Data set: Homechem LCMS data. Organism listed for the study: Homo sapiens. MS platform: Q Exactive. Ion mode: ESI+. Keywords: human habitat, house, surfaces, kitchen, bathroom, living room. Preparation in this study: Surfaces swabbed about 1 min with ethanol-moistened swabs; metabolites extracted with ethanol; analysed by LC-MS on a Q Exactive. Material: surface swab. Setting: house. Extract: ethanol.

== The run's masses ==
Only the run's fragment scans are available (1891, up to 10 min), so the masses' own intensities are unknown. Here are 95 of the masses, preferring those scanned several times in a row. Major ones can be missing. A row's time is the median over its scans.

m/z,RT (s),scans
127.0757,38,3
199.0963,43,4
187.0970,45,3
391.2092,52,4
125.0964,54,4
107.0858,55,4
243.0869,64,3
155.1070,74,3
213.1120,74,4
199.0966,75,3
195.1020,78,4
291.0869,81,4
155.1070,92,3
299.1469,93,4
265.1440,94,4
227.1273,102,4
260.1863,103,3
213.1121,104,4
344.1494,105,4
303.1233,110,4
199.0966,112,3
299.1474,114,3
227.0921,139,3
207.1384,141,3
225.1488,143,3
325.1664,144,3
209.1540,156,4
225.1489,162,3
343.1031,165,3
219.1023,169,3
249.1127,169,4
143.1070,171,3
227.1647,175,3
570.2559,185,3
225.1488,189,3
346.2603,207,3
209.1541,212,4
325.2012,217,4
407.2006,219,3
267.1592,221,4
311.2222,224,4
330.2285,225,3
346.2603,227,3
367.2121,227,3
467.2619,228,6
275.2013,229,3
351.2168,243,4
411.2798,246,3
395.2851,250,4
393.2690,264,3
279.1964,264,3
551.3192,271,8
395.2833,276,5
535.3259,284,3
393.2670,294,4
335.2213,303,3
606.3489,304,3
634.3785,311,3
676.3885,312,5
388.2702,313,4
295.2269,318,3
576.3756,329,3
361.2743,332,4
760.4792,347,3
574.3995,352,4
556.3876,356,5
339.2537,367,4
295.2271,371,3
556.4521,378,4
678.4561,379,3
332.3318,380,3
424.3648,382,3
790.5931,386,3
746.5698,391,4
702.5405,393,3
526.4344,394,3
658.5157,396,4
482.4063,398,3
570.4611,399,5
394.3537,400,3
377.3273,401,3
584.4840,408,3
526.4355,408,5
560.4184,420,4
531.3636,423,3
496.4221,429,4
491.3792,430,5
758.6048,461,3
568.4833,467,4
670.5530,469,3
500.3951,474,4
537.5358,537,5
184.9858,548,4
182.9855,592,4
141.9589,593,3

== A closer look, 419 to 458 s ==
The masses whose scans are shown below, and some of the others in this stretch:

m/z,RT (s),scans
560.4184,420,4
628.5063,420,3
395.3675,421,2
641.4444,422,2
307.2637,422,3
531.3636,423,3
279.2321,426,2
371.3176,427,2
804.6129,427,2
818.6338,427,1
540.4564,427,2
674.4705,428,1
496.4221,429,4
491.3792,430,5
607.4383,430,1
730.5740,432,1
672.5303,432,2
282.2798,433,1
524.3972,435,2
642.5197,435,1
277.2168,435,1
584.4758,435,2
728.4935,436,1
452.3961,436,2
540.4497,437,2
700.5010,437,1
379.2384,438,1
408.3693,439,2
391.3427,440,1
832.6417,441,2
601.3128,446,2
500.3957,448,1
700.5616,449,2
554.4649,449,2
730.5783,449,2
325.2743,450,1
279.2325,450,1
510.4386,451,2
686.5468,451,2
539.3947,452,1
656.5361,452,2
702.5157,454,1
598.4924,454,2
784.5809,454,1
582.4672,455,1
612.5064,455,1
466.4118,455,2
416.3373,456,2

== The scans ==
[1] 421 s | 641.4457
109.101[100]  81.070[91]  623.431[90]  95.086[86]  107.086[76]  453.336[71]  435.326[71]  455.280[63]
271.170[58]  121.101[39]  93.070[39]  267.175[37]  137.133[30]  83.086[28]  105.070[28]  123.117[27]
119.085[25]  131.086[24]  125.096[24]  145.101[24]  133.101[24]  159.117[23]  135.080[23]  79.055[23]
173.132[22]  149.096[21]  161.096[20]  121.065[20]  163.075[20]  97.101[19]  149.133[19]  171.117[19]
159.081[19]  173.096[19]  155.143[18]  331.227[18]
Composition C39H61O7+; not identified further. Estimated probability 0.94.
Fragment ions: 623.431 C39H59O6+; 455.280 C28H39O5+; 453.336 C30H45O3+; 435.326 C30H43O2+; 331.227 C21H31O3+; 271.170 C18H23O2+; 267.175 C19H23O+; 173.132 C13H17+; 173.096 C12H13O+; 171.117 C13H15+; 163.075 C10H11O2+; 161.096 C11H13O+; 159.117 C12H15+; 159.081 C11H11O+; 155.143 C10H19O+; 149.133 C11H17+; 149.096 C10H13O+; 145.101 C11H13+; 137.133 C10H17+; 131.086 C10H11+; 123.117 C9H15+; 121.065 C8H9O+; 119.085 C9H11+; 109.101 C8H13+; 107.086 C8H11+; 105.070 C8H9+; 97.101 C7H13+; 95.086 C7H11+; 93.070 C7H9+; 83.086 C6H11+; 81.070 C6H9+; 79.055 C6H7+

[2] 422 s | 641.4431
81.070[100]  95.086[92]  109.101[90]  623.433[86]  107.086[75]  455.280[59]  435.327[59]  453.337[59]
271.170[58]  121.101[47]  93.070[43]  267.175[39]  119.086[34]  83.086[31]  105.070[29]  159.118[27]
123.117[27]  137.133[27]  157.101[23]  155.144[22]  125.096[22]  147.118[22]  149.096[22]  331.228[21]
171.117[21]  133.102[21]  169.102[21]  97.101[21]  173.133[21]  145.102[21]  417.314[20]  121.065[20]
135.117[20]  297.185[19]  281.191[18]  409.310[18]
Composition C39H61O7+; not identified further. Estimated probability 0.94.
Fragment ions: 623.433 C39H59O6+; 455.280 C28H39O5+; 453.337 C30H45O3+; 435.327 C30H43O2+; 417.314 C30H41O+; 409.310 C28H41O2+; 331.228 C21H31O3+; 297.185 C20H25O2+; 281.191 C20H25O+; 271.170 C18H23O2+; 267.175 C19H23O+; 173.133 C13H17+; 171.117 C13H15+; 169.102 C13H13+; 159.118 C12H15+; 157.101 C12H13+; 155.144 C10H19O+; 149.096 C10H13O+; 147.118 C11H15+; 145.102 C11H13+; 137.133 C10H17+; 135.117 C10H15+; 123.117 C9H15+; 121.065 C8H9O+; 119.086 C9H11+; 109.101 C8H13+; 107.086 C8H11+; 105.070 C8H9+; 97.101 C7H13+; 95.086 C7H11+; 93.070 C7H9+; 83.086 C6H11+; 81.070 C6H9+

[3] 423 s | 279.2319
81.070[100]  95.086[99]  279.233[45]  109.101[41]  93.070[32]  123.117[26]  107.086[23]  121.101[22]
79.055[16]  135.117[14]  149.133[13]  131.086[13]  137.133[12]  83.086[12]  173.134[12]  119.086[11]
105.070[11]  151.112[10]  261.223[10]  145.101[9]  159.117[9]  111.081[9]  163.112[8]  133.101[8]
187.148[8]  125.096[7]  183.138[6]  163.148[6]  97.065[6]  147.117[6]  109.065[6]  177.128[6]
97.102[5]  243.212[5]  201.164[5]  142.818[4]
Composition C18H31O2+; not identified further. Estimated probability 1.00.
Fragment ions: 279.233 C18H31O2+ precursor; 261.223 C18H29O+; 243.212 C18H27+; 201.164 C15H21+; 183.138 C11H19O2+; 177.128 C12H17O+; 163.148 C12H19+; 163.112 C11H15O+; 151.112 C10H15O+; 149.133 C11H17+; 147.117 C11H15+; 145.101 C11H13+; 137.133 C10H17+; 135.117 C10H15+; 131.086 C10H11+; 123.117 C9H15+; 119.086 C9H11+; 111.081 C7H11O+; 109.101 C8H13+; 109.065 C7H9O+; 107.086 C8H11+; 105.070 C8H9+; 97.102 C7H13+; 97.065 C6H9O+; 95.086 C7H11+; 93.070 C7H9+; 83.086 C6H11+; 81.070 C6H9+; 79.055 C6H7+

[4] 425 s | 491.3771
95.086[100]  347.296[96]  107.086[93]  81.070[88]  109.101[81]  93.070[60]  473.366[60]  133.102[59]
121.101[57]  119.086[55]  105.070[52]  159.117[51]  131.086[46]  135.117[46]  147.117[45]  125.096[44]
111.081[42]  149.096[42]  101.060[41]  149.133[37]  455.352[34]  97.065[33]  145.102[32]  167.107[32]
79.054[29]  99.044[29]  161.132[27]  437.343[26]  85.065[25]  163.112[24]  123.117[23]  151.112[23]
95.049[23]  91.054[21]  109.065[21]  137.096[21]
Neutral losses: H2O to 473.366. By mass alone: 163.112 C11H15O+, 161.132 C12H17+, 159.117 C12H15+, 151.112 C10H15O+, 149.133 C11H17+, 149.096 C10H13O+, 147.117 C11H15+, 145.102 C11H13+, 137.096 C9H13O+, 135.117 C10H15+, 131.086 C10H11+, 123.117 C9H15+, 119.086 C9H11+, 111.081 C7H11O+, 109.101 C8H13+, 109.065 C7H9O+, 107.086 C8H11+, 105.070 C8H9+, 101.060 C5H9O2+, 99.044 C5H7O2+, 97.065 C6H9O+, 95.086 C7H11+, 95.049 C6H7O+, 93.070 C7H9+, 91.054 C7H7+, 85.065 C5H9O+, 81.070 C6H9+, 79.054 C6H7+. Often a marker: 91.054 (benzyl or tropylium); isomers are possible. Tentative formulas, best first: C29H52N2O2P+, score 0.55. Top candidate: [M+H]+ of C29H51N2O2P. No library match.

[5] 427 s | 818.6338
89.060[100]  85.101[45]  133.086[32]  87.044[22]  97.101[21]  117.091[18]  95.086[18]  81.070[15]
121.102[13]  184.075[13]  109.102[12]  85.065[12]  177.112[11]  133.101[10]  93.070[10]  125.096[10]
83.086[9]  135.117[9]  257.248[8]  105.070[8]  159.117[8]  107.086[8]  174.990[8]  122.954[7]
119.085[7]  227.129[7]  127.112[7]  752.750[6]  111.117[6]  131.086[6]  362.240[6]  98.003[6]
By mass alone: 159.117 C12H15+, 135.117 C10H15+, 131.086 C10H11+, 127.112 C8H15O+, 119.085 C9H11+, 111.117 C8H15+, 109.102 C8H13+, 107.086 C8H11+, 105.070 C8H9+, 97.101 C7H13+, 95.086 C7H11+, 93.070 C7H9+, 89.060 C4H9O2+, 87.044 C4H7O2+, 85.101 C6H13+, 85.065 C5H9O+, 83.086 C6H11+, 81.070 C6H9+. Often a marker: 89.060 (polyethylene glycol unit); isomers are possible. No confident formula. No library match.

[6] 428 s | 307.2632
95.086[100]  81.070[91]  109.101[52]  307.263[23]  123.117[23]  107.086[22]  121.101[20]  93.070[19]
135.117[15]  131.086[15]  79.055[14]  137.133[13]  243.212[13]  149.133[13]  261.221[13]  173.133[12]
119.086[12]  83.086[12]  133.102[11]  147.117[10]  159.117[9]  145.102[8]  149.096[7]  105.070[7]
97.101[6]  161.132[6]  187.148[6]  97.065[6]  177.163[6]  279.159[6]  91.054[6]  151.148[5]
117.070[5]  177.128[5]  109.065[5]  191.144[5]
Composition C20H35O2+; not identified further. Estimated probability 1.00. Likely class: Fatty Acyls. Possibly formed in the source.
Fragment ions: 307.263 C20H35O2+ precursor; 261.221 C18H29O+; 243.212 C18H27+; 191.144 C13H19O+; 177.163 C13H21+; 177.128 C12H17O+; 161.132 C12H17+; 159.117 C12H15+; 151.148 C11H19+; 149.133 C11H17+; 149.096 C10H13O+; 147.117 C11H15+; 145.102 C11H13+; 137.133 C10H17+; 135.117 C10H15+; 131.086 C10H11+; 123.117 C9H15+; 119.086 C9H11+; 117.070 C9H9+; 109.101 C8H13+; 109.065 C7H9O+; 107.086 C8H11+; 105.070 C8H9+; 97.101 C7H13+; 97.065 C6H9O+; 95.086 C7H11+; 93.070 C7H9+; 91.054 C7H7+; 83.086 C6H11+; 81.070 C6H9+; 79.055 C6H7+

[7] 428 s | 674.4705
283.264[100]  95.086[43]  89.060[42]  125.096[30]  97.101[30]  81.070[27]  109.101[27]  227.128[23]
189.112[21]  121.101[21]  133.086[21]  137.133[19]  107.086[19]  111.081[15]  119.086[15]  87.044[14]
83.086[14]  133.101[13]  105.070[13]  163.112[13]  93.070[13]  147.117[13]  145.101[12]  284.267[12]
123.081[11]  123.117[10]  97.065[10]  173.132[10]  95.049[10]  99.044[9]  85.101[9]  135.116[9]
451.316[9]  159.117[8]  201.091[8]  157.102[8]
By mass alone: 173.132 C13H17+, 163.112 C11H15O+, 159.117 C12H15+, 157.102 C12H13+, 147.117 C11H15+, 145.101 C11H13+, 137.133 C10H17+, 135.116 C10H15+, 123.117 C9H15+, 119.086 C9H11+, 111.081 C7H11O+, 109.101 C8H13+, 107.086 C8H11+, 105.070 C8H9+, 99.044 C5H7O2+, 97.101 C7H13+, 97.065 C6H9O+, 95.086 C7H11+, 95.049 C6H7O+, 93.070 C7H9+, 89.060 C4H9O2+, 87.044 C4H7O2+, 85.101 C6H13+, 83.086 C6H11+, 81.070 C6H9+. Often a marker: 89.060 (polyethylene glycol unit); isomers are possible. Tentative formulas, best first: C32H68NO13+, score 0.24. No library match.

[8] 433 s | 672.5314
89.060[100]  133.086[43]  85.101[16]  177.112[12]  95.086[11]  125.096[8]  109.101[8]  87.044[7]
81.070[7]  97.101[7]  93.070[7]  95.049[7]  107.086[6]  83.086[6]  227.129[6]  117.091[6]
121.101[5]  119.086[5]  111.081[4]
Ion C34H74NO11+, likely [M+NH4]+ of C34H70O11; structure open. Estimated probability 0.96. Likely class: Organooxygen compounds.
Fragment ions: 227.129 C12H19O4+; 177.112 C8H17O4+; 119.086 C9H11+; 117.091 C6H13O2+; 111.081 C7H11O+; 109.101 C8H13+; 107.086 C8H11+; 97.101 C7H13+; 95.086 C7H11+; 95.049 C6H7O+; 93.070 C7H9+; 89.060 C4H9O2+; 87.044 C4H7O2+; 85.101 C6H13+; 83.086 C6H11+; 81.070 C6H9+
Possible structures for C34H70O11 [M+NH4]+ (probability): CCCCCCCCCCCCCCOCCOCCOCCOCCOCCOCCOCCOCCOCCOCCO 50%; other 50%

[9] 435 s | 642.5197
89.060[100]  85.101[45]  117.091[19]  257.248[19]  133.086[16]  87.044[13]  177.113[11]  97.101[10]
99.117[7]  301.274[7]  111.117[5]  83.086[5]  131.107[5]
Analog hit: Polidocanol | CCCCCCCCCCCCOCCOCCOCCOCCOCCOCCOCCOCCOCCO | [M+NH4]+ | delta +42.0470 | +C3H6. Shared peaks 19, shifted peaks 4. That gives C33H68O10 ([M+NH4]+). Most simply C3H6 more (longer chain), position undetermined. Treat the relationship as a lead only.
Fragment ions: 301.274 C18H37O3+; 257.248 C16H33O2+; 177.113 C8H17O4+; 131.107 C7H15O2+; 117.091 C6H13O2+; 111.117 C8H15+; 99.117 C7H15+; 97.101 C7H13+; 89.060 C4H9O2+; 87.044 C4H7O2+; 85.101 C6H13+; 83.086 C6H11+

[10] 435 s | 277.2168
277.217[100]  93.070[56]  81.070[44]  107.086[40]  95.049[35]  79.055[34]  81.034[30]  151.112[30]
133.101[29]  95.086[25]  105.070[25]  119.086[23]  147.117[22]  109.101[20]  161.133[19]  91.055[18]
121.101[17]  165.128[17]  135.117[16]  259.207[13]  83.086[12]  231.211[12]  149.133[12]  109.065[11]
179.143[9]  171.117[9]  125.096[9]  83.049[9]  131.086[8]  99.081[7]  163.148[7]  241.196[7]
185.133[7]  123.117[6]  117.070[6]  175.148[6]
Composition C18H29O2+; not identified further. Estimated probability 1.00.
Fragment ions: 277.217 C18H29O2+ precursor; 259.207 C18H27O+; 241.196 C18H25+; 231.211 C17H27+; 179.143 C12H19O+; 175.148 C13H19+; 165.128 C11H17O+; 163.148 C12H19+; 161.133 C12H17+; 151.112 C10H15O+; 149.133 C11H17+; 147.117 C11H15+; 135.117 C10H15+; 131.086 C10H11+; 123.117 C9H15+; 119.086 C9H11+; 117.070 C9H9+; 109.101 C8H13+; 109.065 C7H9O+; 107.086 C8H11+; 105.070 C8H9+; 99.081 C6H11O+; 95.086 C7H11+; 95.049 C6H7O+; 93.070 C7H9+; 91.055 C7H7+; 83.086 C6H11+; 83.049 C5H7O+; 81.070 C6H9+; 81.034 C5H5O+; 79.055 C6H7+

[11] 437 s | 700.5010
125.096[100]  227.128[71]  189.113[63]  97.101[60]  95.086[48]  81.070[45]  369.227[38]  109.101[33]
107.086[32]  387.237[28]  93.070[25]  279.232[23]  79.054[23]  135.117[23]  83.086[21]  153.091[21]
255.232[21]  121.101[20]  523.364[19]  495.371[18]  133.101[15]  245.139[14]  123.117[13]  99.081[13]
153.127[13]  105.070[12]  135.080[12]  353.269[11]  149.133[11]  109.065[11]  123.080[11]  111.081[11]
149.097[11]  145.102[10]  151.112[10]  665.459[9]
Tentative composition C38H70NO10+.
Fragment ions: 523.364 C30H51O7+; 495.371 C29H51O6+; 387.237 C20H35O7+; 369.227 C20H33O6+; 353.269 C21H37O4+; 279.232 C18H31O2+; 255.232 C16H31O2+; 245.139 C12H21O5+; 227.128 C12H19O4+; 189.113 C9H17O4+; 153.127 C10H17O+; 153.091 C9H13O2+; 151.112 C10H15O+; 149.133 C11H17+; 149.097 C10H13O+; 145.102 C11H13+; 135.117 C10H15+; 123.117 C9H15+; 111.081 C7H11O+; 109.101 C8H13+; 109.065 C7H9O+; 107.086 C8H11+; 105.070 C8H9+; 99.081 C6H11O+; 97.101 C7H13+; 95.086 C7H11+; 93.070 C7H9+; 83.086 C6H11+; 81.070 C6H9+; 79.054 C6H7+

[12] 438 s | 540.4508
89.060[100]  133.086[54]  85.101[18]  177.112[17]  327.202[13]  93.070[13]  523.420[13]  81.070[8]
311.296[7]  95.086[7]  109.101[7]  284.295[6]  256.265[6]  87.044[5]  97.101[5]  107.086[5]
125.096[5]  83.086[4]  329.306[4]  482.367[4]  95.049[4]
Ion C28H62NO8+, likely [M+NH4]+ of C28H58O8; structure open. Estimated probability 0.94.
Fragment ions: 523.420 C28H59O8+; 482.367 C24H52NO8+; 327.202 C14H31O8+; 284.295 C18H38NO+; 256.265 C16H34NO+; 109.101 C8H13+; 107.086 C8H11+; 97.101 C7H13+; 95.086 C7H11+; 95.049 C6H7O+; 93.070 C7H9+; 87.044 C4H7O2+; 85.101 C6H13+; 83.086 C6H11+; 81.070 C6H9+
Possible structures for C28H58O8 [M+NH4]+ (probability): CCCCCCCCCCCCCCOCCOCCOCCOCCOCCOCCOCCO 52%; other 48%

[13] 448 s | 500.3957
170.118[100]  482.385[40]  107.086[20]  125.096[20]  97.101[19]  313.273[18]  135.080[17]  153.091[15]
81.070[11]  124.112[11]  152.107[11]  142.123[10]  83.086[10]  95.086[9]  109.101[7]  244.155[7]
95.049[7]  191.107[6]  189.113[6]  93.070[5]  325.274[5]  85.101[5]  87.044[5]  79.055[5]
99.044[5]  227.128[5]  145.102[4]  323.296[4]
Ion C28H54NO6+, likely [M+H]+ of C28H53NO6; structure open. Estimated probability 0.97.
Fragment ions: 482.385 C28H52NO5+; 325.274 C20H37O3+; 323.296 C21H39O2+; 313.273 C19H37O3+; 244.155 C12H22NO4+; 227.128 C12H19O4+; 191.107 C12H15O2+; 189.113 C9H17O4+; 170.118 C9H16NO2+; 153.091 C9H13O2+; 152.107 C9H14NO+; 145.102 C11H13+; 142.123 C8H16NO+; 124.112 C8H14N+; 109.101 C8H13+; 107.086 C8H11+; 99.044 C5H7O2+; 97.101 C7H13+; 95.086 C7H11+; 95.049 C6H7O+; 93.070 C7H9+; 87.044 C4H7O2+; 85.101 C6H13+; 83.086 C6H11+; 81.070 C6H9+; 79.055 C6H7+

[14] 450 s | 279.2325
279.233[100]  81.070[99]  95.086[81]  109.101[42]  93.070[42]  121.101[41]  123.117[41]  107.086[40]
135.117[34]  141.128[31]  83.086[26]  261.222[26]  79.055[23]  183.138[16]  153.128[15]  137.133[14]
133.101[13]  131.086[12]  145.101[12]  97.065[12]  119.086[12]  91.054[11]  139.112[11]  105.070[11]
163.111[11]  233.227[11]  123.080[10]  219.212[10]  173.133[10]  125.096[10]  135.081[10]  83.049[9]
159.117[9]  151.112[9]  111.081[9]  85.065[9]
Composition C18H31O2+; not identified further. Estimated probability 1.00.
Fragment ions: 279.233 C18H31O2+ precursor; 261.222 C18H29O+; 233.227 C17H29+; 219.212 C16H27+; 183.138 C11H19O2+; 163.111 C11H15O+; 153.128 C10H17O+; 151.112 C10H15O+; 145.101 C11H13+; 141.128 C9H17O+; 139.112 C9H15O+; 137.133 C10H17+; 135.117 C10H15+; 131.086 C10H11+; 123.117 C9H15+; 119.086 C9H11+; 111.081 C7H11O+; 109.101 C8H13+; 107.086 C8H11+; 105.070 C8H9+; 97.065 C6H9O+; 95.086 C7H11+; 93.070 C7H9+; 91.054 C7H7+; 85.065 C5H9O+; 83.086 C6H11+; 83.049 C5H7O+; 81.070 C6H9+; 79.055 C6H7+

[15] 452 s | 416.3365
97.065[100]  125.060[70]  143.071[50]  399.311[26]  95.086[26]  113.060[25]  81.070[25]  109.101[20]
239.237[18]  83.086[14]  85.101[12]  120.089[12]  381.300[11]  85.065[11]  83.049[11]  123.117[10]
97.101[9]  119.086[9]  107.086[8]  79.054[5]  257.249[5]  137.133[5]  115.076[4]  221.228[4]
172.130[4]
Ion C23H46NO5+, likely [M+NH4]+ of C23H42O5; structure open. Estimated probability 0.99.
Fragment ions: 399.311 C23H43O5+; 381.300 C23H41O4+; 257.249 C16H33O2+; 239.237 C16H31O+; 143.071 C7H11O3+; 137.133 C10H17+; 125.060 C7H9O2+; 123.117 C9H15+; 119.086 C9H11+; 115.076 C6H11O2+; 113.060 C6H9O2+; 109.101 C8H13+; 107.086 C8H11+; 97.101 C7H13+; 97.065 C6H9O+; 95.086 C7H11+; 85.101 C6H13+; 85.065 C5H9O+; 83.086 C6H11+; 83.049 C5H7O+; 81.070 C6H9+; 79.054 C6H7+

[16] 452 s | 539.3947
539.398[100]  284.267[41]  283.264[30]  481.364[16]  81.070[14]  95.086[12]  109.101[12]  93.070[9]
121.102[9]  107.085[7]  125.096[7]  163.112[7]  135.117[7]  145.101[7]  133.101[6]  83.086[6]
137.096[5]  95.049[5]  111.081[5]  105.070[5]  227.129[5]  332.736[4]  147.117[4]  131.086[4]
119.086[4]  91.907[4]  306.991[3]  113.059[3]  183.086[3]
By mass alone: 163.112 C11H15O+, 147.117 C11H15+, 145.101 C11H13+, 135.117 C10H15+, 131.086 C10H11+, 119.086 C9H11+, 111.081 C7H11O+, 109.101 C8H13+, 107.085 C8H11+, 105.070 C8H9+, 95.086 C7H11+, 95.049 C6H7O+, 93.070 C7H9+, 83.086 C6H11+, 81.070 C6H9+. No confident formula. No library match.

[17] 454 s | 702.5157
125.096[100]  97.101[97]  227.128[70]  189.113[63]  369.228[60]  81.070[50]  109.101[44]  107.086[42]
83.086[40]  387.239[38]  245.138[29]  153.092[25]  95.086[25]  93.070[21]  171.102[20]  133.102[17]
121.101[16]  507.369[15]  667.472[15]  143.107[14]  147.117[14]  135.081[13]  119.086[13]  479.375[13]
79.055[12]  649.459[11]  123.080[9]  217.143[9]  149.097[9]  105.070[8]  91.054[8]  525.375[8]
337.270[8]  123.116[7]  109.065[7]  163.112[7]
Tentative composition C38H72NO10+.
Fragment ions: 479.375 C29H51O5+; 387.239 C20H35O7+; 369.228 C20H33O6+; 245.138 C12H21O5+; 227.128 C12H19O4+; 217.143 C11H21O4+; 189.113 C9H17O4+; 171.102 C9H15O3+; 163.112 C11H15O+; 153.092 C9H13O2+; 149.097 C10H13O+; 147.117 C11H15+; 143.107 C8H15O2+; 123.116 C9H15+; 119.086 C9H11+; 109.101 C8H13+; 109.065 C7H9O+; 107.086 C8H11+; 105.070 C8H9+; 97.101 C7H13+; 95.086 C7H11+; 93.070 C7H9+; 91.054 C7H7+; 83.086 C6H11+; 81.070 C6H9+; 79.055 C6H7+

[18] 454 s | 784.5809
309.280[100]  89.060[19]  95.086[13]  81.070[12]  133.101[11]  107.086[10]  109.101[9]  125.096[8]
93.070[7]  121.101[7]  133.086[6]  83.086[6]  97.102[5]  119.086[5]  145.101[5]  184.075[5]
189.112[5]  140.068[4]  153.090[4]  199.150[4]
Ion C40H82NO13+, likely [M+NH4]+ of C40H78O13; structure open. This scan alone may not settle the call. Estimated probability 0.89.
Fragment ions: 309.280 C20H37O2+; 189.112 C9H17O4+; 145.101 C11H13+; 119.086 C9H11+; 109.101 C8H13+; 107.086 C8H11+; 97.102 C7H13+; 95.086 C7H11+; 93.070 C7H9+; 89.060 C4H9O2+; 83.086 C6H11+; 81.070 C6H9+
Possible structures for C40H78O13 [M+NH4]+ (probability): CCCCCCCCC=CCCCCCCCC(=O)OCCOCCOCCOCCOCCOCCOCCOCCOCCOCCOCCO (in silico) 16%; other 84%

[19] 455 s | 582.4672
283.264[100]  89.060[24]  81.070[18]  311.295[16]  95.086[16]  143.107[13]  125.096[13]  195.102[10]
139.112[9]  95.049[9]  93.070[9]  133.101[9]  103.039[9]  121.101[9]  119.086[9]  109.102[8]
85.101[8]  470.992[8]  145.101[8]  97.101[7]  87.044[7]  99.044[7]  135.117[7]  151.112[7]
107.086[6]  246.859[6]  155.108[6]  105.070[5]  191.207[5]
By mass alone: 151.112 C10H15O+, 145.101 C11H13+, 143.107 C8H15O2+, 135.117 C10H15+, 119.086 C9H11+, 109.102 C8H13+, 107.086 C8H11+, 105.070 C8H9+, 103.039 C4H7O3+, 99.044 C5H7O2+, 97.101 C7H13+, 95.086 C7H11+, 95.049 C6H7O+, 93.070 C7H9+, 89.060 C4H9O2+, 87.044 C4H7O2+, 85.101 C6H13+, 81.070 C6H9+. Often a marker: 89.060 (polyethylene glycol unit); isomers are possible. No confident formula. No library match.

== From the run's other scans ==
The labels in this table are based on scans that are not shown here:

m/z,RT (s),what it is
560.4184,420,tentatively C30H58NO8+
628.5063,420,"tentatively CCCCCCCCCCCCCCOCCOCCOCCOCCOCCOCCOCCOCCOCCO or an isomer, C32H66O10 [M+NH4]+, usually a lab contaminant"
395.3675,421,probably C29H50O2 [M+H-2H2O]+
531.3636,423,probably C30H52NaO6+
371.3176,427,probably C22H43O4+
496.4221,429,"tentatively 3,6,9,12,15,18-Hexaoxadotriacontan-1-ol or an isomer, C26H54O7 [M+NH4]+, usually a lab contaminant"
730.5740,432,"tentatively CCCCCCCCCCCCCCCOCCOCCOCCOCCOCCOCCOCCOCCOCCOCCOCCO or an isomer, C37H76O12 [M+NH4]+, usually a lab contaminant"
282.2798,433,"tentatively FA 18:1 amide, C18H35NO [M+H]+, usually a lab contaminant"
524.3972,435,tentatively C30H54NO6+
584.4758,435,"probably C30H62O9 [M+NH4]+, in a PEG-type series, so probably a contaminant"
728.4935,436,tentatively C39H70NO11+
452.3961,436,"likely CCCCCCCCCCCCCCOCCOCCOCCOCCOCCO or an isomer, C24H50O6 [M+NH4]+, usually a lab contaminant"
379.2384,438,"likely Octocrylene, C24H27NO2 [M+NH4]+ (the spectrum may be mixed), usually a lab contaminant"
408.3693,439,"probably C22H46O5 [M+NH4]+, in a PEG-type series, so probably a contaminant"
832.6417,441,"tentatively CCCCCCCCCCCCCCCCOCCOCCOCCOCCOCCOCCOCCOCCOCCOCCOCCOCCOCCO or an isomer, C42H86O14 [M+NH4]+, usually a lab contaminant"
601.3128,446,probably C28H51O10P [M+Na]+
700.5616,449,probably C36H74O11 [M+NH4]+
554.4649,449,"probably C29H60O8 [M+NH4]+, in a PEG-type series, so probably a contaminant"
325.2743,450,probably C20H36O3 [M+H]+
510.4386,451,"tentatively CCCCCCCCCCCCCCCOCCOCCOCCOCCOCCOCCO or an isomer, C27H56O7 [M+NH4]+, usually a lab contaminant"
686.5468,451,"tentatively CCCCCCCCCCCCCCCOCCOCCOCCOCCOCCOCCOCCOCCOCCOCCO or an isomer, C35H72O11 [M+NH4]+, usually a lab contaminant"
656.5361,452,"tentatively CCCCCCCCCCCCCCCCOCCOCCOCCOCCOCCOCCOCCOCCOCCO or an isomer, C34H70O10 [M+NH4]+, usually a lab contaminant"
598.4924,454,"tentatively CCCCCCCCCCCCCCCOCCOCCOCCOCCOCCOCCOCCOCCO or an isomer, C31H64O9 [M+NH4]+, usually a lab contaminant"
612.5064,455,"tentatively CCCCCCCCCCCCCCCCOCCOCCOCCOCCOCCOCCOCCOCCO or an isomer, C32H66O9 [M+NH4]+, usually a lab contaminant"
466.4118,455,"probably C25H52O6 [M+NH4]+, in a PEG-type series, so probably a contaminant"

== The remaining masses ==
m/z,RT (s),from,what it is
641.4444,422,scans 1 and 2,C39H61O7+
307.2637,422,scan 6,C20H35O2+
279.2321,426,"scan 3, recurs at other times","C18H31O2+ (perhaps background, or a peak's tail)"
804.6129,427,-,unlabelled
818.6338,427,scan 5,unlabelled
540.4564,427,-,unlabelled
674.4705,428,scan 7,unlabelled
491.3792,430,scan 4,unlabelled
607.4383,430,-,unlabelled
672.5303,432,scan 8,"probably C34H70O11 [M+NH4]+, in a PEG-type series, so probably a contaminant"
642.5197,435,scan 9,"probably C33H68O10 [M+NH4]+, in a PEG-type series, so probably a contaminant"
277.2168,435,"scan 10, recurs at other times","C18H29O2+ (perhaps background, or a peak's tail)"
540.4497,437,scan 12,"probably C28H58O8 [M+NH4]+, in a PEG-type series, so probably a contaminant"
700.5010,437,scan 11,tentatively C38H70NO10+
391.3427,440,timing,"probably [M+H]+ of the molecule that gives 408.3693 (C22H46O5), in a PEG-type series, so probably a contaminant"
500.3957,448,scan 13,probably C28H53NO6 [M+H]+
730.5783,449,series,"likely a PEG-type polymer or detergent, in a series with steps of C2H4O"
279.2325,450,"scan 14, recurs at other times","C18H31O2+ (perhaps background, or a peak's tail)"
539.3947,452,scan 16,unlabelled
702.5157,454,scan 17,tentatively C38H72NO10+
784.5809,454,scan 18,probably C40H78O13 [M+NH4]+
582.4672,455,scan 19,unlabelled
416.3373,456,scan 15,probably C23H42O5 [M+NH4]+

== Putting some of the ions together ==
- At 439 s, 2 masses probably come from one molecule, C22H46O5, in a PEG-type series, so probably a contaminant: 408.3693 [M+NH4]+ and 391.3427 [M+H]+.